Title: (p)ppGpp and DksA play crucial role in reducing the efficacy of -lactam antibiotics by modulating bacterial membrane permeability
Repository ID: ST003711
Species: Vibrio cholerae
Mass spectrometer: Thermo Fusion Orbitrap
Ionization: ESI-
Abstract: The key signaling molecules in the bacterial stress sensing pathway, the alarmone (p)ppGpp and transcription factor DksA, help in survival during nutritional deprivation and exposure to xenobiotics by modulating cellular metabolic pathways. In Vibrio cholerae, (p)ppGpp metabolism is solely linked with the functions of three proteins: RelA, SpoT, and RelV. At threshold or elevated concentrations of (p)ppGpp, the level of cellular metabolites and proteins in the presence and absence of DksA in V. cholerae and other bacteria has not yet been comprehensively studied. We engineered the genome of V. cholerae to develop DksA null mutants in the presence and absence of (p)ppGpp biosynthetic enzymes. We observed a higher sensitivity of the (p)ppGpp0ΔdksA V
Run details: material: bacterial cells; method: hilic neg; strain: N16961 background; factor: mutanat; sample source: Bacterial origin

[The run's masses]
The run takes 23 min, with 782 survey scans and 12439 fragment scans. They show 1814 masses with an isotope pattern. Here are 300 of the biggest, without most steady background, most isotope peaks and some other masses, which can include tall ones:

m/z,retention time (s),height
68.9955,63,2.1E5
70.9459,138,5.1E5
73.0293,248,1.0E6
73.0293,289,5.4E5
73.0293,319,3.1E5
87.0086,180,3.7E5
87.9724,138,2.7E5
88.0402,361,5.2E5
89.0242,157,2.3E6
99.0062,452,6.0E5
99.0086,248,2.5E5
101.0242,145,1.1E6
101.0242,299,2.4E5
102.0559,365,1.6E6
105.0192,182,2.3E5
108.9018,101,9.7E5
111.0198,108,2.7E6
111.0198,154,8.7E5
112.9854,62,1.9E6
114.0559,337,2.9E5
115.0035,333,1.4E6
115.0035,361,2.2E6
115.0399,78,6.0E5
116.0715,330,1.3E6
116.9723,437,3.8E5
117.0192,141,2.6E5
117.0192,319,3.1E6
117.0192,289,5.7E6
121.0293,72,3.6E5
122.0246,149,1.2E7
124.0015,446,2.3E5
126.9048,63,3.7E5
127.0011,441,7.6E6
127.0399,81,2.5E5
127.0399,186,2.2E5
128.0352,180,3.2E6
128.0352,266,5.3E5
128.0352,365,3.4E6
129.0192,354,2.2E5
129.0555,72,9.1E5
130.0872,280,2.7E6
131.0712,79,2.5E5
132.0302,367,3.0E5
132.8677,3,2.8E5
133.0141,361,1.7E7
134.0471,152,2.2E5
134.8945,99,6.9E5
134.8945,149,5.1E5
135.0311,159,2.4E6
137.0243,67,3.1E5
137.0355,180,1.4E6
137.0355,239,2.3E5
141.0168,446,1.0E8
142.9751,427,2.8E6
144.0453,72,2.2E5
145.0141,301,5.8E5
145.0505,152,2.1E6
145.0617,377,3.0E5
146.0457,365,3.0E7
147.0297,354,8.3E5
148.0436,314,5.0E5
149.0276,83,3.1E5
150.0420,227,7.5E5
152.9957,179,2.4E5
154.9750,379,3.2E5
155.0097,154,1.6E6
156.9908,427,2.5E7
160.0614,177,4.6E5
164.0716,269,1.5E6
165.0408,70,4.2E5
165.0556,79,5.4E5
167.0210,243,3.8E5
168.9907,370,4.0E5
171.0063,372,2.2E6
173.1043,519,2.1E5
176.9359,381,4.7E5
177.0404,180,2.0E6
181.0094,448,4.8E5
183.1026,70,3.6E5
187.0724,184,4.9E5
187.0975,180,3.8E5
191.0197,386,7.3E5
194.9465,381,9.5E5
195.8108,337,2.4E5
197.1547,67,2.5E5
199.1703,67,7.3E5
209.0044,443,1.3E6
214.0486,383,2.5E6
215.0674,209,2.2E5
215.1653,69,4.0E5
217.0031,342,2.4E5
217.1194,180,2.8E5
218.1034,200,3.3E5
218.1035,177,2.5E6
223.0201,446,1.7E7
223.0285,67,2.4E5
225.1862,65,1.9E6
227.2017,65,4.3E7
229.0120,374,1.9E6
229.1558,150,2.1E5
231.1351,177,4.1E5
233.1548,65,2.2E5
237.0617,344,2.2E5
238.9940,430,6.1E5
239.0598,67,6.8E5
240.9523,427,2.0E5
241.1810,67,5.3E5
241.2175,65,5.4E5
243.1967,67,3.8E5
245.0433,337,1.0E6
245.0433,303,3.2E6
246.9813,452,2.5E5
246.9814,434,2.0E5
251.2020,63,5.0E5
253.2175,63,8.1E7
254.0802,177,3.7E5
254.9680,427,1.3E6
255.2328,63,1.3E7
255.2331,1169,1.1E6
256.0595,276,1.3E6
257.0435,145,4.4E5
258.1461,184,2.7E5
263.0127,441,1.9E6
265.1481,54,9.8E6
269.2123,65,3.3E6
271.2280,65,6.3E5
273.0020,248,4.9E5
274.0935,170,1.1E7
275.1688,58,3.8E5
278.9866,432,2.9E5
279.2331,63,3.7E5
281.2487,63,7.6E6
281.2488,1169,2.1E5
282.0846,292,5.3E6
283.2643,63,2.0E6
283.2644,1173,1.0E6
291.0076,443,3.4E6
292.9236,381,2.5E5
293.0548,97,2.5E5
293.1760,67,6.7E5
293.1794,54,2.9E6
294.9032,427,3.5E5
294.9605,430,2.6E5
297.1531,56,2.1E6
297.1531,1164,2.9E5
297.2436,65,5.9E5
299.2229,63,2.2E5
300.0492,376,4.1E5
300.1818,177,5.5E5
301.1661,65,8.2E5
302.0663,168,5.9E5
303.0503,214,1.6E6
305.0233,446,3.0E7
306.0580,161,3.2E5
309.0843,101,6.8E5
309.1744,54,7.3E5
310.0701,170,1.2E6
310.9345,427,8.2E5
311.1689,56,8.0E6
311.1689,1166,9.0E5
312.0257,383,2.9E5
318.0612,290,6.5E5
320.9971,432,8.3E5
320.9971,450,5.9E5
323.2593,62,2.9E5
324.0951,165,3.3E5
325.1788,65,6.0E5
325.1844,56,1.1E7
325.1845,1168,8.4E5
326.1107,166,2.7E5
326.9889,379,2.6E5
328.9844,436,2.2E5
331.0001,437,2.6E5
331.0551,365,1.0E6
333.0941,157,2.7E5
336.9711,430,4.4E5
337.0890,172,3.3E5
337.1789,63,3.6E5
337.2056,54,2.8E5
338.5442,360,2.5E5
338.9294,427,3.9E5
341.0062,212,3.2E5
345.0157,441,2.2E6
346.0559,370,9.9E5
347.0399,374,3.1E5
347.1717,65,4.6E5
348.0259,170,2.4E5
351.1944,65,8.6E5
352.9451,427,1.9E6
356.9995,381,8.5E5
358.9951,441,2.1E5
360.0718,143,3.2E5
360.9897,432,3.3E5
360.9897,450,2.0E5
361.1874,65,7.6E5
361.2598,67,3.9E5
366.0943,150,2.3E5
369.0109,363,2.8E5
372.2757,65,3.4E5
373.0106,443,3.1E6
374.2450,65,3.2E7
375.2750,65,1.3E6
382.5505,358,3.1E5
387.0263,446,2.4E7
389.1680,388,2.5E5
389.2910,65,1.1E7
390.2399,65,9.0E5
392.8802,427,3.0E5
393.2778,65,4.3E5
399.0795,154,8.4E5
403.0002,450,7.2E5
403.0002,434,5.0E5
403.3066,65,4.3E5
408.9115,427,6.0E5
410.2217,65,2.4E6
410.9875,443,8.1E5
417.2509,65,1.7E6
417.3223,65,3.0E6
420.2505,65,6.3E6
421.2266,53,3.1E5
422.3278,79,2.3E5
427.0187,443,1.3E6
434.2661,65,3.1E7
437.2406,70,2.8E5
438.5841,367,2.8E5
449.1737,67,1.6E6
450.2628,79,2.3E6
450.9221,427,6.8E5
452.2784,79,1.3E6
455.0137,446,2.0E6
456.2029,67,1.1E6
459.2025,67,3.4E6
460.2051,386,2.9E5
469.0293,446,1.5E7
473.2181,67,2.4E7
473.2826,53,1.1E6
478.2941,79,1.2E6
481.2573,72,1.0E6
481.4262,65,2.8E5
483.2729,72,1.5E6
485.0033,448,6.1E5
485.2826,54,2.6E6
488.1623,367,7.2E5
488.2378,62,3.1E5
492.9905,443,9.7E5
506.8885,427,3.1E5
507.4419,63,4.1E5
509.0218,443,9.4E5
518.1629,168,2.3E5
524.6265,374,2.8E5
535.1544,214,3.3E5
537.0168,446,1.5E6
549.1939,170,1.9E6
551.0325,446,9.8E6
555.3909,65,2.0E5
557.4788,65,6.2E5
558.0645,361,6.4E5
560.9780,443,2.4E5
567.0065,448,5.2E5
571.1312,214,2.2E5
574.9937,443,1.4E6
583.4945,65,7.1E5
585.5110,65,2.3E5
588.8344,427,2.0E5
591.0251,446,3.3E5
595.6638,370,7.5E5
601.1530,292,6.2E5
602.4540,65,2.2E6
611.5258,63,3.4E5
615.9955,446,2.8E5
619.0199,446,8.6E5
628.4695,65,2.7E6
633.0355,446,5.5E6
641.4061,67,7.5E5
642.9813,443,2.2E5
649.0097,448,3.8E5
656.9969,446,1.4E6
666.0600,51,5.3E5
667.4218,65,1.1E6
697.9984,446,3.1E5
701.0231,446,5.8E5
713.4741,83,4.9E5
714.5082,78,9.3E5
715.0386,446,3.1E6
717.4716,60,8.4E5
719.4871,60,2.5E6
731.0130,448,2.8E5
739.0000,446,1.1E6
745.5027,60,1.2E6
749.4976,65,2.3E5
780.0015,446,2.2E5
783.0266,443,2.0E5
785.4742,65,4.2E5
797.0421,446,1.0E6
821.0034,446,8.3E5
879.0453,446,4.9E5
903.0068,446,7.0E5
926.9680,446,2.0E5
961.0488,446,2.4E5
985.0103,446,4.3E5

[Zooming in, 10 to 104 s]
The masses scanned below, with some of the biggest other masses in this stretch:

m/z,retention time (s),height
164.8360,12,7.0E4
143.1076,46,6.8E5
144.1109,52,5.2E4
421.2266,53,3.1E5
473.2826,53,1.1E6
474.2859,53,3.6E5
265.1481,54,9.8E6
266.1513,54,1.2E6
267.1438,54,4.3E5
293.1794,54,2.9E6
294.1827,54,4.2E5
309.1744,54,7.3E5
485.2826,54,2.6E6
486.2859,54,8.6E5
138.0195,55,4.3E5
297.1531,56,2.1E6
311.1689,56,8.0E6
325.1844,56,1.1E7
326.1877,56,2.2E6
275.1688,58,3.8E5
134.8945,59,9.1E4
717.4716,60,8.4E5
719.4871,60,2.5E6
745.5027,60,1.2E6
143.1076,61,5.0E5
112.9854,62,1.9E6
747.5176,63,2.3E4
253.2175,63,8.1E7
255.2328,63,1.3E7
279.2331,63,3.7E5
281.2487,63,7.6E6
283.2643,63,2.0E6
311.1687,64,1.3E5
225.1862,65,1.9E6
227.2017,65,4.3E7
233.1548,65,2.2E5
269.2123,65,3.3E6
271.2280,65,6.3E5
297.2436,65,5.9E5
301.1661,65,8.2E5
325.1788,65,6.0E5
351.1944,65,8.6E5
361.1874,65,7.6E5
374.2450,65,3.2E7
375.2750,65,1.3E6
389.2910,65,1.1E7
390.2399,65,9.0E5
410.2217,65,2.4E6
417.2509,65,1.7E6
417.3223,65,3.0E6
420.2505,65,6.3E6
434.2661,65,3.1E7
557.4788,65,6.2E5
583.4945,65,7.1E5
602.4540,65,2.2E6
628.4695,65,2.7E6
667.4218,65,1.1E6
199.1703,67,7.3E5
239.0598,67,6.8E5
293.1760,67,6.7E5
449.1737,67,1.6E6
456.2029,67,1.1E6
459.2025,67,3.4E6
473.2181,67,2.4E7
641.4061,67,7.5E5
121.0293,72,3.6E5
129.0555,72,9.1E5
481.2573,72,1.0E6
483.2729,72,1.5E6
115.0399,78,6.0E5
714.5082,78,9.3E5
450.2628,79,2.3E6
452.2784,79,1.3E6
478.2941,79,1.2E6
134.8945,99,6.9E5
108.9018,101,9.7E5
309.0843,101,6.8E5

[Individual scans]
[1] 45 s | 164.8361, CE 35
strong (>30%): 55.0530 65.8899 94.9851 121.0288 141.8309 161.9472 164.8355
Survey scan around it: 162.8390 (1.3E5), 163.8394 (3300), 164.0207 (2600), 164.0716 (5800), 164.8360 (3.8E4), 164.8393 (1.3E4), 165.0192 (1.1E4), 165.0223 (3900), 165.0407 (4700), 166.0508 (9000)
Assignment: Reads as inorganic or metal-containing ion.

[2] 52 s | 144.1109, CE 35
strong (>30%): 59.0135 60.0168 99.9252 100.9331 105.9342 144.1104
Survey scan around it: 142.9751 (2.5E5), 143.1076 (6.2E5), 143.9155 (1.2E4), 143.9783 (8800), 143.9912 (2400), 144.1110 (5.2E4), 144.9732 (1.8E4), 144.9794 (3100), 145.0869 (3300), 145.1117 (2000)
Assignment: The ion is C8H15O2-. What was isolated is the M+1 isotope of that ion.

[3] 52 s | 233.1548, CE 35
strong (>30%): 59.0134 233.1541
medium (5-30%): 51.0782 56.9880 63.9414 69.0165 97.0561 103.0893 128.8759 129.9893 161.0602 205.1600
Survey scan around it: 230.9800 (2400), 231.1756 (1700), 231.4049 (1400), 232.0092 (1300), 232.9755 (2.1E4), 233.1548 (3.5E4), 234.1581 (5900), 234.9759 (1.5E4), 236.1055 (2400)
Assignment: The ion is C15H21O2-.

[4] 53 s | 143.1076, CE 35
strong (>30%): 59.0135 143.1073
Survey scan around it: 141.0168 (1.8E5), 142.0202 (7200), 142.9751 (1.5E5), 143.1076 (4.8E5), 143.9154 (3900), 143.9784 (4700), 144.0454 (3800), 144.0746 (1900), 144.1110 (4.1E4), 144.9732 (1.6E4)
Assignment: Likely formula C8H16O2 ([M-H]-, ion C8H15O2-).
Candidates for C8H16O2 [M-H]-, with the chance of each:
- Hexyl acetate, CCCCCCOC(C)=O: 25%
- other: 75%
Annotated peaks:
- m/z 59.0135 C2H3O2-
- m/z 143.1073 C8H15O2- precursor

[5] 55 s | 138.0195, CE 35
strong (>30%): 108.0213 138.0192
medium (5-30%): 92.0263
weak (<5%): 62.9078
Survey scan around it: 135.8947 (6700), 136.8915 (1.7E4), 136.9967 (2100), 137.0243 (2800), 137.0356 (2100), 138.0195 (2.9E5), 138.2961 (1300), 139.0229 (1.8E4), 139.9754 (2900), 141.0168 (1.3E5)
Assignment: Likely formula C6H5NO3 ([M-H]-, ion C6H4NO3-).

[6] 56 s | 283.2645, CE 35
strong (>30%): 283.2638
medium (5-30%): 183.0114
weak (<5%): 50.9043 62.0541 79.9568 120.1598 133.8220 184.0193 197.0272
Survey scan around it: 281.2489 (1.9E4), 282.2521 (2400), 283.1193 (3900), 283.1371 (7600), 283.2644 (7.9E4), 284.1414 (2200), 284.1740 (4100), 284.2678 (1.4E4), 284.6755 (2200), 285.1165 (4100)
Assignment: The ion is C18H35O2-. This scan alone may not settle the call.

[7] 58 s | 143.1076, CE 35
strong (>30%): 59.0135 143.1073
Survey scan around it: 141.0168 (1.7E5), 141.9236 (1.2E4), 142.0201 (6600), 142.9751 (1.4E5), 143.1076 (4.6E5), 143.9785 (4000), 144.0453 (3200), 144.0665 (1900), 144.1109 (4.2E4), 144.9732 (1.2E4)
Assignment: Likely formula C8H16O2 ([M-H]-, ion C8H15O2-).
Candidates for C8H16O2 [M-H]-, with the chance of each:
- Hexyl acetate, CCCCCCOC(C)=O: 25%
- other: 75%
Annotated peaks:
- m/z 59.0135 C2H3O2-
- m/z 143.1073 C8H15O2- precursor

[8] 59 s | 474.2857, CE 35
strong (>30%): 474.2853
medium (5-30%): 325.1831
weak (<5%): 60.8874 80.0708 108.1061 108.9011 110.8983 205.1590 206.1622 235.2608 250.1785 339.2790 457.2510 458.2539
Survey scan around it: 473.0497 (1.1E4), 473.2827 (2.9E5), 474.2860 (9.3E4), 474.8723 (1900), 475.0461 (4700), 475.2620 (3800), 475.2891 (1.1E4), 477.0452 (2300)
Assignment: Tentative composition C27H40NO6-. This scan alone may not settle the call.

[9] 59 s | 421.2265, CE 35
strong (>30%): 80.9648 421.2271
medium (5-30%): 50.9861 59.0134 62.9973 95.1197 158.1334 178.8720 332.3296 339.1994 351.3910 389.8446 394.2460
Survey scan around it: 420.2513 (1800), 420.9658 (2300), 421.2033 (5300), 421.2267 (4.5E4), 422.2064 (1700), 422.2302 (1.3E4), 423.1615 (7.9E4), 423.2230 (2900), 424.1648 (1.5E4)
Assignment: Likely formula C20H38O7S ([M-H]-, ion C20H37O7S-). Likely class: Fatty Acyls. This scan alone may not settle the call.
Candidates for C20H38O7S [M-H]-, with the chance of each:
- 2-hexadecyl-3-sulfobutanedioic acid, CCCCCCCCCCCCCCCCC(C(=O)O)C(C(=O)O)S(=O)(=O)O: 14%
- 2,3-bis(2-ethylhexyl)-2-sulfobutanedioic acid, CCCCC(CC)CC(C(=O)O)C(CC(CC)CCCC)(C(=O)O)S(=O)(=O)O: 9%
- 2,3-dioctyl-2-sulfobutanedioic acid, CCCCCCCCC(C(=O)O)C(CCCCCCCC)(C(=O)O)S(=O)(=O)O: 4%
- Docusate, CCCCC(CC)COC(=O)CC(C(=O)OCC(CC)CCCC)S(=O)(=O)O: 4%
- 2,2-bis(2-ethylhexyl)-3-sulfobutanedioic acid, CCCCC(CC)CC(CC(CC)CCCC)(C(=O)O)C(C(=O)O)S(=O)(=O)O: 4%
- other: 65%
Annotated peaks:
- m/z 59.0134 C2H3O2-
- m/z 80.9648 HO3S-
- m/z 339.1994 C19H31O3S-
- m/z 421.2271 C20H37O7S- precursor

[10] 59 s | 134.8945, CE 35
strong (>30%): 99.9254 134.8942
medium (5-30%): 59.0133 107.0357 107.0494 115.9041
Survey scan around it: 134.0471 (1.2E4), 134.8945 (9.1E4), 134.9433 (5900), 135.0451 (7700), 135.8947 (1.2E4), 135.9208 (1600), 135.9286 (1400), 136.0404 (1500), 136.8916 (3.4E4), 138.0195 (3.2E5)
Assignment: No formula scored well. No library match.

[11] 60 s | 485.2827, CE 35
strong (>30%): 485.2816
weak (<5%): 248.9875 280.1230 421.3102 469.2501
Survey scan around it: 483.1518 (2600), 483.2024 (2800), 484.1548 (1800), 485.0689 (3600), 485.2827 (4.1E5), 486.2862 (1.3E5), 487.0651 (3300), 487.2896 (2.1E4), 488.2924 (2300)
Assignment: [M-H]- of C29H43O4P; best candidate, uncertain: CC(C)(C)c1cc2c(c(C(C)(C)C)c1)OP(=O)(O)Oc1c(cc(C(C)(C)C)cc1C(C)(C)C)C2.
Candidates for C29H43O4P [M-H]-, with the chance of each:
- CC(C)(C)c1cc2c(c(C(C)(C)C)c1)OP(=O)(O)Oc1c(cc(C(C)(C)C)cc1C(C)(C)C)C2: 52%
- other: 48%
Annotated peaks:
- m/z 280.1230 C15H21O3P-•
- m/z 469.2501 C28H38O4P-
- m/z 485.2816 C29H42O4P- precursor

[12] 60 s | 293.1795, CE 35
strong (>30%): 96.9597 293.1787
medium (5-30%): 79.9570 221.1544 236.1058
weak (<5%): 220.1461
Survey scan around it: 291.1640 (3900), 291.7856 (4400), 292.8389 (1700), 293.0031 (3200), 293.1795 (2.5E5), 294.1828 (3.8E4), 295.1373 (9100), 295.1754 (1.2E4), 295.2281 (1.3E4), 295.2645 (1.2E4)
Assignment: Likely formula C14H30O4S ([M-H]-, ion C14H29O4S-). Likely class: Organic sulfuric acids and derivatives.
Annotated peaks:
- m/z 96.9597 HO4S-
- m/z 221.1544 C14H21O2-
- m/z 293.1787 C14H29O4S- precursor

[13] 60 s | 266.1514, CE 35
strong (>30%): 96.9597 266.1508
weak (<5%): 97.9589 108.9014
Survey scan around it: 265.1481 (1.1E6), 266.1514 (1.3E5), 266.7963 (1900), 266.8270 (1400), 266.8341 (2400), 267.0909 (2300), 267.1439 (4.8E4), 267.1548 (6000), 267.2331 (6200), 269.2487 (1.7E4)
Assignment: [M-H]- of C12H26O4S; probably Dodecyl sulfate, CCCCCCCCCCCCOS(=O)(=O)O or a near isomer. Likely class: Organic sulfuric acids and derivatives. What was isolated is the M+1 isotope of that ion.

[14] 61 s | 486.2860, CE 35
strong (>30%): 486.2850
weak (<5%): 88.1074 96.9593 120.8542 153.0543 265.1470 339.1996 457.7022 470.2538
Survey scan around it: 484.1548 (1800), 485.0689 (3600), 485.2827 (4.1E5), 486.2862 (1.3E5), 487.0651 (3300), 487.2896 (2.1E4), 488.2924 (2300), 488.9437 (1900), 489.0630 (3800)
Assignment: Tentative composition C29H42O4P-. What was isolated is the M+1 isotope of that ion.

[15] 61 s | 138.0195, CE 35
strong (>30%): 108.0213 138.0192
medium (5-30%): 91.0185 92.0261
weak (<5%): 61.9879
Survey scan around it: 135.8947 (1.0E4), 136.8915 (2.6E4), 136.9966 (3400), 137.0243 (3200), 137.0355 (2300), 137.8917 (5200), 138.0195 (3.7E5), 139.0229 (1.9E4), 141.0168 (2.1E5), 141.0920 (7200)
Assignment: Likely formula C6H5NO3 ([M-H]-, ion C6H4NO3-).

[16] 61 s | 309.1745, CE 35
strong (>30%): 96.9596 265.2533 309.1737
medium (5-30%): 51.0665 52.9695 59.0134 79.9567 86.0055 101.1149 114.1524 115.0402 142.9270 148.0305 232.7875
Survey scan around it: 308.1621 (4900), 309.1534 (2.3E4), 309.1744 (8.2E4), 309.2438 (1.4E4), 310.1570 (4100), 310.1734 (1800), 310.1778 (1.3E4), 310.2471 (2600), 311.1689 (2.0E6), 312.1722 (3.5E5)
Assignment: [M-H]- of C14H30O5S; probably C12-ae1s (tentative), CCCCCCCCCCCCOCCOS(=O)(=O)O or a near isomer. Likely class: Organic sulfuric acids and derivatives. This scan alone may not settle the call.
Annotated peaks:
- m/z 59.0134 C2H3O2-
- m/z 96.9596 HO4S-
- m/z 115.0402 C5H7O3-
- m/z 309.1737 C14H29O5S- precursor

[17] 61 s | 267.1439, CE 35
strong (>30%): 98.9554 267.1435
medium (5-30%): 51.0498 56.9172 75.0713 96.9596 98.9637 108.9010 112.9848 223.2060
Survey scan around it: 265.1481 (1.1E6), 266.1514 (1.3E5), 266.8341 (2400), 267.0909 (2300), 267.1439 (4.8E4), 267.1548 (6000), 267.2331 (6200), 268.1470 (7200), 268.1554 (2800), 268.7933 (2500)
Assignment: Tentative composition C12H25O4S-. What was isolated is the M+2 isotope of that ion.

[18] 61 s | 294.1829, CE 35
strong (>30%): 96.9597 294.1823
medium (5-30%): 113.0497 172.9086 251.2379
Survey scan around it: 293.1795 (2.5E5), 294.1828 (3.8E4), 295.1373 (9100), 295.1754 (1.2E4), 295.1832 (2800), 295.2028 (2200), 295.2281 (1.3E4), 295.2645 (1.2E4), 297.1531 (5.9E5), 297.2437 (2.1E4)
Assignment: Likely formula C14H30O4S ([M-H]-, ion C14H29O4S-). Likely class: Organic sulfuric acids and derivatives. What was isolated is the M+1 isotope of that ion.

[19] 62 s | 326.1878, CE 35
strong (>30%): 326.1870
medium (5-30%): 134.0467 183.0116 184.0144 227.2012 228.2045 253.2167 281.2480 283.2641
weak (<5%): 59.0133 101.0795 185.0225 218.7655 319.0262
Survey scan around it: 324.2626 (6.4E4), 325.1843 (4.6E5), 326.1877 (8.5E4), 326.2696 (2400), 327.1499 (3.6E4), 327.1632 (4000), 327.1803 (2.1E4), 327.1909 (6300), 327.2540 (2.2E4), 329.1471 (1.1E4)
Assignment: The ion is C18H29O3S-. What was isolated is the M+1 isotope of that ion.

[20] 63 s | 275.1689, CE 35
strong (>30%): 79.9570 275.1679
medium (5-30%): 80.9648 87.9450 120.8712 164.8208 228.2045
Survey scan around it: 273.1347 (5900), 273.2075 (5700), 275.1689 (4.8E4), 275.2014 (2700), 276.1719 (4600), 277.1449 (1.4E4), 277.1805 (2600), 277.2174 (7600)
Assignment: Tentatively tetradec-1-ene-1-sulfonic acid, CCCCCCCCCCCCC=CS(=O)(=O)O or a related isomer (C14H28O3S, [M-H]-). Likely class: Organic sulfonic acids and derivatives. This scan alone may not settle the call.
Candidates for C14H28O3S [M-H]-, with the chance of each:
- tetradec-1-ene-1-sulfonic acid, CCCCCCCCCCCCC=CS(=O)(=O)O: 40%
- other: 60%
Annotated peaks:
- m/z 80.9648 HO3S-
- m/z 275.1679 C14H27O3S- precursor

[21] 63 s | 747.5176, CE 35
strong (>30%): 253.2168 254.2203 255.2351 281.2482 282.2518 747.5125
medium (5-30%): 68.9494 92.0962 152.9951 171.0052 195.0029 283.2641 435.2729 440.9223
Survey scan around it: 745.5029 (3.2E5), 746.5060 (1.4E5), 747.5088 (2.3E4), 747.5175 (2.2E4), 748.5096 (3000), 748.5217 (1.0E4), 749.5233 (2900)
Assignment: Tentative composition C40H76O10P-. This spectrum alone may not be enough to confirm it. The spectrum may be mixed.
Annotated peaks:
- m/z 152.9951 C3H6O5P-
- m/z 171.0052 C3H8O6P-
- m/z 253.2168 C16H29O2-
- m/z 281.2482 C18H33O2-
- m/z 283.2641 C18H35O2-
- m/z 747.5125 C40H76O10P- precursor

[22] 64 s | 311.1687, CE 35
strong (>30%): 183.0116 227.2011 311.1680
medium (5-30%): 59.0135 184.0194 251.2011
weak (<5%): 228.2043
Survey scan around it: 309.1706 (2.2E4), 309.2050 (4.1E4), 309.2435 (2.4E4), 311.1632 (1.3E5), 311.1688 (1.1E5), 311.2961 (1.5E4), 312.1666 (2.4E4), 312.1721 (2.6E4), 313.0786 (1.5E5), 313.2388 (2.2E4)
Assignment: Tentative composition C17H27O3S-. This spectrum alone may not be enough to confirm it. The spectrum may be mixed.

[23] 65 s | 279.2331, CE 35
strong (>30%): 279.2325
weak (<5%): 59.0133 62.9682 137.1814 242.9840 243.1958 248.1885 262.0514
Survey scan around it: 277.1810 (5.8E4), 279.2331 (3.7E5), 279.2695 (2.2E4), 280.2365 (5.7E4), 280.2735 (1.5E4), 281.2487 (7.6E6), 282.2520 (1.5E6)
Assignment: Tentative composition C18H31O2-.

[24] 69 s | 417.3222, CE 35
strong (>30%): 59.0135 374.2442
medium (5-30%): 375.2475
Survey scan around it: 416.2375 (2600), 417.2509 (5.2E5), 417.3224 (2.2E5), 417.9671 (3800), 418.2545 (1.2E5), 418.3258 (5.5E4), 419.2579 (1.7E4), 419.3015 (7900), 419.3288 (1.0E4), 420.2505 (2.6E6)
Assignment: The ion is C23H45O6-. This scan alone may not settle the call. Some main peaks are unassigned, so the spectrum may be mixed. The spectrum may be mixed.

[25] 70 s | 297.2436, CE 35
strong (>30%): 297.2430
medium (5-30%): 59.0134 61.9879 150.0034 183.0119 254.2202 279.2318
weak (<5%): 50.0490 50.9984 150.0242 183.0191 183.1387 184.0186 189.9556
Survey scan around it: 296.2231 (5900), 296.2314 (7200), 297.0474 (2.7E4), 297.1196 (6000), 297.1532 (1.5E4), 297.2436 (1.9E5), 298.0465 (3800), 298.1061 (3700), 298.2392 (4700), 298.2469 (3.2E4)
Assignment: The ion is C18H33O3-.

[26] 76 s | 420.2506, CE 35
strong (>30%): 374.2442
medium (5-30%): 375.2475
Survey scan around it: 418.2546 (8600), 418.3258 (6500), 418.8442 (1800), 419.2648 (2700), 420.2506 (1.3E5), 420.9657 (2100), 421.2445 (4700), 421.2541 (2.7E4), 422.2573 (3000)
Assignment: Tentative composition C22H34N3O5-.
Annotated peaks:
- m/z 374.2442 C21H32N3O3-

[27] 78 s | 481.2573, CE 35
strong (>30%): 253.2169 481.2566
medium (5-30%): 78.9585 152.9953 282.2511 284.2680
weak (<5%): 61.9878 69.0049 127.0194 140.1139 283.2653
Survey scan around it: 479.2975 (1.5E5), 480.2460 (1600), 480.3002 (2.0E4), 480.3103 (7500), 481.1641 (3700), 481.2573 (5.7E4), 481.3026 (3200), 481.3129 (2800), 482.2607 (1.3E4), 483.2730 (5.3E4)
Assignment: The ion is C22H42O9P-. Likely class: Glycerophospholipids.
Annotated peaks:
- m/z 78.9585 O3P-
- m/z 152.9953 C3H6O5P-
- m/z 253.2169 C16H29O2-
- m/z 481.2566 C22H42O9P- precursor

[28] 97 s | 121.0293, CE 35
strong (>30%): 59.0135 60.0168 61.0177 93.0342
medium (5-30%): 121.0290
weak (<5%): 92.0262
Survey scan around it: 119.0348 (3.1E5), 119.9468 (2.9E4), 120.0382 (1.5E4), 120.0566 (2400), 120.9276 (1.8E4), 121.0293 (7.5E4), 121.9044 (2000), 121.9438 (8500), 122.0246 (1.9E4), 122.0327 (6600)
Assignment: Likely formula C7H6O2 ([M-H]-, ion C7H5O2-).

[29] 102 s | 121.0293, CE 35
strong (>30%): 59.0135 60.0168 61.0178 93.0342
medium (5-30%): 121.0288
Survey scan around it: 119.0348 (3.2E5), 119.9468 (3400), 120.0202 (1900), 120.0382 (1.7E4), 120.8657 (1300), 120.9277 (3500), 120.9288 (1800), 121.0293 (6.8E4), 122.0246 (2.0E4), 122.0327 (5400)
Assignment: Likely formula C7H6O2 ([M-H]-, ion C7H5O2-).

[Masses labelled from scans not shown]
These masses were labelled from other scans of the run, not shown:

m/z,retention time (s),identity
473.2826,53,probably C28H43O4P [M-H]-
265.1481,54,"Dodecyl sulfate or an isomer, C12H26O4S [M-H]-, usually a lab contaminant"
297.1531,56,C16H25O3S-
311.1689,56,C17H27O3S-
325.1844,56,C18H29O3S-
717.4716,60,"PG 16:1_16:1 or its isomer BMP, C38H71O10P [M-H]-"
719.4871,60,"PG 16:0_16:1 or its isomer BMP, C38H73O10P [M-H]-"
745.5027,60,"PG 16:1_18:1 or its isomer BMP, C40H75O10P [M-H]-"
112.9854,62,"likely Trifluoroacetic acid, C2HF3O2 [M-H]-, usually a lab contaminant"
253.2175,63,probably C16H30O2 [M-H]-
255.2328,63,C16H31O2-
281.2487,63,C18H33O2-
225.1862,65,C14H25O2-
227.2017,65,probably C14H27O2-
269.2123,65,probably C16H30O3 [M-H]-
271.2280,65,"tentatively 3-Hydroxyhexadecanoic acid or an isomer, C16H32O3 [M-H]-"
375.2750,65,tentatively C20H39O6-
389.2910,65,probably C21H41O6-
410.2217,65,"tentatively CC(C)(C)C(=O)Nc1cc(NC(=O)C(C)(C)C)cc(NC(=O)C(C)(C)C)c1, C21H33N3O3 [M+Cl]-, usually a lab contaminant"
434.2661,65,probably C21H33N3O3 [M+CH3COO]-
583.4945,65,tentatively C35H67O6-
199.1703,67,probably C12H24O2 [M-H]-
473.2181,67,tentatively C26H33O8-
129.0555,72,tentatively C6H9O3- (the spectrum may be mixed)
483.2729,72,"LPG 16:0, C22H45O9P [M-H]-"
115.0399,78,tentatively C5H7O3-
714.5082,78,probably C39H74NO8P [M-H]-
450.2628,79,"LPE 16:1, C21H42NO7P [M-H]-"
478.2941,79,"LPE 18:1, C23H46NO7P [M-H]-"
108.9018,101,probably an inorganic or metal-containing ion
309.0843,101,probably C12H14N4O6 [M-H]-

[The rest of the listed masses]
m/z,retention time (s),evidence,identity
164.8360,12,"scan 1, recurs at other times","probably an inorganic or metal-containing ion (perhaps background, or a peak's tail)"
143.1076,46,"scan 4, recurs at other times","probably C8H16O2 [M-H]- (perhaps background, or a peak's tail)"
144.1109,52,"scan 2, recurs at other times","perhaps an isotope peak of C8H15O2- (perhaps background, or a peak's tail)"
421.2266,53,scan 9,probably C20H38O7S [M-H]-
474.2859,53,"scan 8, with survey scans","probably an isotope peak of 473.2826, and not the ion that its scan alone suggests"
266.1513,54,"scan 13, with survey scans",probably an isotope peak of 265.1481
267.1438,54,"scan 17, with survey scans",probably an isotope peak of 265.1481
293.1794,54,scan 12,probably C14H30O4S [M-H]-
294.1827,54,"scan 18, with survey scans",probably an isotope peak of 293.1794
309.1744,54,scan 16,"likely C12-ae1s (tentative) or an isomer, C14H30O5S [M-H]-, usually a lab contaminant"
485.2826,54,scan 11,"tentatively CC(C)(C)c1cc2c(c(C(C)(C)C)c1)OP(=O)(O)Oc1c(cc(C(C)(C)C)cc1C(C)(C)C)C2, C29H43O4P [M-H]-, usually a lab contaminant"
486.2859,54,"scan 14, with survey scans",probably an isotope peak of 485.2826
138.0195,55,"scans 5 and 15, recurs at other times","probably C6H5NO3 [M-H]- (perhaps background, or a peak's tail)"
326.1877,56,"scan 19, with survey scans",probably an isotope peak of 325.1844
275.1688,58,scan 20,"tentatively tetradec-1-ene-1-sulfonic acid or an isomer, C14H28O3S [M-H]-, usually a lab contaminant"
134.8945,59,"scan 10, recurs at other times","unlabelled (perhaps background, or a peak's tail)"
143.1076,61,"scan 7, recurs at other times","probably C8H16O2 [M-H]- (perhaps background, or a peak's tail)"
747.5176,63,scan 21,tentatively C40H76O10P- (the spectrum may be mixed)
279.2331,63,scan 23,tentatively C18H31O2-
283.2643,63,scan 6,probably C18H35O2-
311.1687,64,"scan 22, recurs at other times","tentatively C17H27O3S- (the spectrum may be mixed) (perhaps background, or a peak's tail)"
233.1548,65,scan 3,probably C15H21O2-
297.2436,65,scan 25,probably C18H33O3-
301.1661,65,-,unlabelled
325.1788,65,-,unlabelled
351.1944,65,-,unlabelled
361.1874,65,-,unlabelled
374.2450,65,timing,"probably [M-H]- of the molecule that gives 410.2217 (C21H33N3O3), usually a lab contaminant"
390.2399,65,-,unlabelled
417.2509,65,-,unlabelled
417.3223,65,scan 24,probably C23H45O6- (the spectrum may be mixed)
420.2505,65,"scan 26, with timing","probably [M+HCOO]- of the molecule that gives 410.2217 (C21H33N3O3), usually a lab contaminant"
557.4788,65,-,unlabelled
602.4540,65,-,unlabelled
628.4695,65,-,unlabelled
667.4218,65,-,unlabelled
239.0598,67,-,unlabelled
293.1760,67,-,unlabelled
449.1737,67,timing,probably [M+Cl]- of the molecule that gives 473.2181 (tentatively C24H30O6)
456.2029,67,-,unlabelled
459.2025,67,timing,probably [M+HCOO]- of the molecule that gives 473.2181 (tentatively C24H30O6)
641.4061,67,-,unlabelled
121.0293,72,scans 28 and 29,probably C7H6O2 [M-H]-
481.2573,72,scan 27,C22H42O9P-
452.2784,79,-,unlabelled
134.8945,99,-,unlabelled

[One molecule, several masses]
- At 65 s, 3 masses probably come from one molecule, tentatively CC(C)(C)C(=O)Nc1cc(NC(=O)C(C)(C)C)cc(NC(=O)C(C)(C)C)c1 (C21H33N3O3), usually a lab contaminant: 410.2217 [M+Cl]-, 374.2450 [M-H]- and 420.2505 [M+HCOO]-.
- At 67 s, 3 masses probably come from one molecule, C24H30O6: 473.2181 [M+CH3COO]-, 459.2025 [M+HCOO]- and 449.1737 [M+Cl]-.